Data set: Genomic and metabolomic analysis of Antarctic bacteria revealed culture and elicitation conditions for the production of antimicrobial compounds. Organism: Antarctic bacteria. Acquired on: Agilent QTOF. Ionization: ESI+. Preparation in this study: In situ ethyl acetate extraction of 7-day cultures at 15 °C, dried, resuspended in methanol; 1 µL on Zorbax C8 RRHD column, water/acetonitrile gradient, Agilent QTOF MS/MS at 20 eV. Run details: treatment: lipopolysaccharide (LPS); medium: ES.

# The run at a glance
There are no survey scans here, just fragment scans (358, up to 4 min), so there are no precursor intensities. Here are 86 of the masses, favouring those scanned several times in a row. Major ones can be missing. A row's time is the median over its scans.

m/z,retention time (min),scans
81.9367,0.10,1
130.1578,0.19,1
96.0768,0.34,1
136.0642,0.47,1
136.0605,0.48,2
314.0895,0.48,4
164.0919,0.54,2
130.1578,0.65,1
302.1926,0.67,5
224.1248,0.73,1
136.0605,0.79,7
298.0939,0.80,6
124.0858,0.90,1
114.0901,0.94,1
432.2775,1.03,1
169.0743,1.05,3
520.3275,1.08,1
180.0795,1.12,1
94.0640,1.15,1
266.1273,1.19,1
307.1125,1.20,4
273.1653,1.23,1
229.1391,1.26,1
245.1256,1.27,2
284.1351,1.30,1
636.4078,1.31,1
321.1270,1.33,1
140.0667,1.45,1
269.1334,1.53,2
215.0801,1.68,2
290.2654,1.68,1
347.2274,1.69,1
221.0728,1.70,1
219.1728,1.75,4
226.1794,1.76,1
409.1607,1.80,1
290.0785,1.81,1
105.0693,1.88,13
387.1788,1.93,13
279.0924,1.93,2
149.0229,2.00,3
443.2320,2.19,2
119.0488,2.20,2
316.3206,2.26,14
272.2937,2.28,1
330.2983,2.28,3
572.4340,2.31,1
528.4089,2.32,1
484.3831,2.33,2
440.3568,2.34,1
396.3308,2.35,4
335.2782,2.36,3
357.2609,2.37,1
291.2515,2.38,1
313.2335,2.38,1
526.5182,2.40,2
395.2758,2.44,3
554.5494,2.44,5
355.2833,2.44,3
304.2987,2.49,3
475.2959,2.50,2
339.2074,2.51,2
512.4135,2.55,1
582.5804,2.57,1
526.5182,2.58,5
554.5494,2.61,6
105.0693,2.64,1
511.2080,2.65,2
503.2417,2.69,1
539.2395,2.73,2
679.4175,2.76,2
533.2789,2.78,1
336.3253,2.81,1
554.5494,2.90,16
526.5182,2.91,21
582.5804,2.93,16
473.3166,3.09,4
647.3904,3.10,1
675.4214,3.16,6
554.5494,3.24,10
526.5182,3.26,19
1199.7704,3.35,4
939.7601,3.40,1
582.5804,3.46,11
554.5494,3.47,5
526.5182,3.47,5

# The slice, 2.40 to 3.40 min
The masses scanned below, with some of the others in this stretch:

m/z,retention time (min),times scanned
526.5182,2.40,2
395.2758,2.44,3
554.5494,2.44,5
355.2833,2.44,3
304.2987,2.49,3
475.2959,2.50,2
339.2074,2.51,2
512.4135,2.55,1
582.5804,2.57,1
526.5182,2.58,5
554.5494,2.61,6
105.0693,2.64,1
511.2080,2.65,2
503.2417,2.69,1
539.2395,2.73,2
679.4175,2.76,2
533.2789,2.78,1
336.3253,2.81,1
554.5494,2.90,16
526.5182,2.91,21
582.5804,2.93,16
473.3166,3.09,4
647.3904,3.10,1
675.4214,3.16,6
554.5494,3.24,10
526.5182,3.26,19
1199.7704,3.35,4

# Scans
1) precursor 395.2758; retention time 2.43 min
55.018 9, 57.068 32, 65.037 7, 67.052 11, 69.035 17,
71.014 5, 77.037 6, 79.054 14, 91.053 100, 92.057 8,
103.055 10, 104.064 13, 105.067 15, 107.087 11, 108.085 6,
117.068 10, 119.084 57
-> C23H39O5+; most likely C23H38O5 as [M+H]+. No structure assigned. A better scan would help confirm this.
Chance of each structure for C23H38O5 [M+H]+: Gemeprost, CCCCC(C)(C)C(O)C=CC1C(O)CC(=O)C1CCCCC=CC(=O)OC 18%; something else 82%

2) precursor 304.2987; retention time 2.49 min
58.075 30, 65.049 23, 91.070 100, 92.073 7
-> Ion formula C21H38N+; adduct and structure open. Much of the strong signal is not assigned to this ion.

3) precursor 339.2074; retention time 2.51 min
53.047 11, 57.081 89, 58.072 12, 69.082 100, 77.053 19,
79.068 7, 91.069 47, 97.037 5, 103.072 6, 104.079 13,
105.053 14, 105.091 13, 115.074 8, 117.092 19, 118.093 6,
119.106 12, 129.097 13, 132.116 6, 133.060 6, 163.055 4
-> Ion formula probably C21H27N2O2+. A better scan would help confirm this. Much of the strong signal is not assigned to this ion.

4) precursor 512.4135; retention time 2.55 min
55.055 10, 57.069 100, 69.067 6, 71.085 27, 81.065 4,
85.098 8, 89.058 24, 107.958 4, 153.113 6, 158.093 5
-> Tentatively Dodecylheptaglycol, CCCCCCCCCCCCOCCOCCOCCOCCOCCOCCOCCO or a related isomer (C26H54O8, [M+NH4]+). Class: Organooxygen compounds.

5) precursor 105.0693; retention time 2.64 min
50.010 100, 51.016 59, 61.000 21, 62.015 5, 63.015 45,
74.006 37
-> Ion formula C8H9+; adduct and structure open. Much of the strong signal is not assigned to this ion.

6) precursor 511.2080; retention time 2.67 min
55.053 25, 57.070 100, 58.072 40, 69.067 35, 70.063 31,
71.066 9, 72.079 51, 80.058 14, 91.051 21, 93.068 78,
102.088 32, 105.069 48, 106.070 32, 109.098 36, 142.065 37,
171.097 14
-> Low-mass fragments fit 142.065 C10H8N+, 72.079 C4H10N+, 70.063 C4H8N+, 57.070 C4H9+, 55.053 C4H7+. Possible markers: 70.063 (proline immonium).

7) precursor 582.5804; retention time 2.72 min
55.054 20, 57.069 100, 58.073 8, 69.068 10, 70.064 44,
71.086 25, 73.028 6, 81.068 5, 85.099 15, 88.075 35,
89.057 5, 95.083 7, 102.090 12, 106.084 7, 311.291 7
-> Ranked ion formulas (unconfirmed): C37H76NO3+ 0.77. Top candidate: [M+H]+ of C37H75NO3. Low-mass fragments fit 88.075 C4H10NO+, 71.086 C5H11+, 70.064 C4H8N+, 57.069 C4H9+, 55.054 C4H7+. Possible markers: 70.064 (proline immonium).

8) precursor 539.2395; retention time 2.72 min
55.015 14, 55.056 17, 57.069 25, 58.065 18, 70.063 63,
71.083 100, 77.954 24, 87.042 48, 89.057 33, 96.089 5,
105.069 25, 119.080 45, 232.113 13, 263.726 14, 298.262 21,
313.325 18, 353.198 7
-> Low-mass fragments fit 87.042 C4H7O2+, 58.065 C3H8N+, 57.069 C4H9+, 55.056 C4H7+.

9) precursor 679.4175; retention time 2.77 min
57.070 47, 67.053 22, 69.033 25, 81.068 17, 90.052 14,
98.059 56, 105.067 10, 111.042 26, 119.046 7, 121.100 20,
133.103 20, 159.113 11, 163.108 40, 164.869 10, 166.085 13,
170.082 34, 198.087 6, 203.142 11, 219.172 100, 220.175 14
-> [M+Na]+ of C39H60O8; best candidate, uncertain: CC(C)(C)c1cc(CCC(=O)OCC(CO)(CO)COC(=O)CCc2cc(C(C)(C)C)c(O)c(C(C)(C)C)c2)cc(C(C)(C)C)c1O. This ion alone may not settle the call.

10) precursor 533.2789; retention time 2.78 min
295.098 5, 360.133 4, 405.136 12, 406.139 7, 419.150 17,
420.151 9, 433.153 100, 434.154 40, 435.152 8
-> [M+H]+ of C35H36N2O3; best candidate, uncertain: 2-Anilino-3-methyl-6-(dibutylamino)fluoran, CCCCN(CCCC)c1ccc2c(c1)Oc1cc(C)c(Nc3ccccc3)cc1C21OC(=O)c2ccccc21. Class: Benzopyrans.
Chance of each structure for C35H36N2O3 [M+H]+: 2-Anilino-3-methyl-6-(dibutylamino)fluoran, CCCCN(CCCC)c1ccc2c(c1)Oc1cc(C)c(Nc3ccccc3)cc1C21OC(=O)c2ccccc21 59%; something else 41%

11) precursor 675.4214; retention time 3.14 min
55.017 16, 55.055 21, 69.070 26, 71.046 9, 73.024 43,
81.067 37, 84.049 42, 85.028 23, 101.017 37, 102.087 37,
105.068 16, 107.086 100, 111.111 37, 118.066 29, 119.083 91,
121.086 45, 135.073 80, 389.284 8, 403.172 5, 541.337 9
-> Low-mass fragments fit 121.086 C5H13O3+, 107.086 C8H11+, 69.070 C5H9+, 55.055 C4H7+, 55.017 C3H3O+.

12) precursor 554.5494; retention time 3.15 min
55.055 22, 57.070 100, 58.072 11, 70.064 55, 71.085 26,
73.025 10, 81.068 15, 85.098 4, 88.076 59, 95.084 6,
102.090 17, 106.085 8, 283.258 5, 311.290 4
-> Ion formula probably C35H72NO3+.

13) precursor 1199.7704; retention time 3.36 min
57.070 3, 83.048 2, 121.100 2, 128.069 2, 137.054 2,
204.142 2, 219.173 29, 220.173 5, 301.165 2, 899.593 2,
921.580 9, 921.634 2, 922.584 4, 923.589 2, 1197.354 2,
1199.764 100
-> Likely Antioxidant 1010, CC(C)(C)c1cc(CCC(=O)OCC(COC(=O)CCc2cc(C(C)(C)C)c(O)c(C(C)(C)C)c2)(COC(=O)CCc2cc(C(C)(C)C)c(O)c(C(C)(C)C)c2)COC(=O)CCc2cc(C(C)(C)C)c(O)c(C(C)(C)C)c2)cc(C(C)(C)C)c1O (C73H108O12, [M+Na]+). Class: Carboxylic acids and derivatives.
Chance of each structure for C73H108O12 [M+Na]+: Antioxidant 1010, CC(C)(C)c1cc(CCC(=O)OCC(COC(=O)CCc2cc(C(C)(C)C)c(O)c(C(C)(C)C)c2)(COC(=O)CCc2cc(C(C)(C)C)c(O)c(C(C)(C)C)c2)COC(=O)CCc2cc(C(C)(C)C)c(O)c(C(C)(C)C)c2)cc(C(C)(C)C)c1O 88%; something else 12%

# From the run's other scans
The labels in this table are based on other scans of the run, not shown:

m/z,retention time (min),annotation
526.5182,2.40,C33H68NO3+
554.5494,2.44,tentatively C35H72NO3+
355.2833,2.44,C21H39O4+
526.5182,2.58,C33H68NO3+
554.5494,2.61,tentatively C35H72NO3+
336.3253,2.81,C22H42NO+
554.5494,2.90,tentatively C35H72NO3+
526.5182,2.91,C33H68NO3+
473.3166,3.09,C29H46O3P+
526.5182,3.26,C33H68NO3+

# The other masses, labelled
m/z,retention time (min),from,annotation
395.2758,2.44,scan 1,probably C23H38O5 [M+H]+
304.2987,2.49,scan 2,probably C21H38N+ (the spectrum may be mixed)
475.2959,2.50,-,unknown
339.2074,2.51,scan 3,tentatively C21H27N2O2+ (the spectrum may be mixed)
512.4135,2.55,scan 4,"tentatively Dodecylheptaglycol or an isomer, C26H54O8 [M+NH4]+, usually a lab contaminant"
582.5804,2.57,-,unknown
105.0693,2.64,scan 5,probably C8H9+ (the spectrum may be mixed)
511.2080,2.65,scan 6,unknown
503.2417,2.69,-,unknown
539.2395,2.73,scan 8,unknown
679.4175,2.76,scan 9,"tentatively CC(C)(C)c1cc(CCC(=O)OCC(CO)(CO)COC(=O)CCc2cc(C(C)(C)C)c(O)c(C(C)(C)C)c2)cc(C(C)(C)C)c1O, C39H60O8 [M+Na]+, usually a lab contaminant"
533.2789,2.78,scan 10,"tentatively 2-Anilino-3-methyl-6-(dibutylamino)fluoran, C35H36N2O3 [M+H]+, usually a lab contaminant"
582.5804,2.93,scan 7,unknown
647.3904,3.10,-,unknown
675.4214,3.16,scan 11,unknown
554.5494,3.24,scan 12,tentatively C35H72NO3+
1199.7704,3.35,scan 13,"likely Antioxidant 1010, C73H108O12 [M+Na]+, usually a lab contaminant"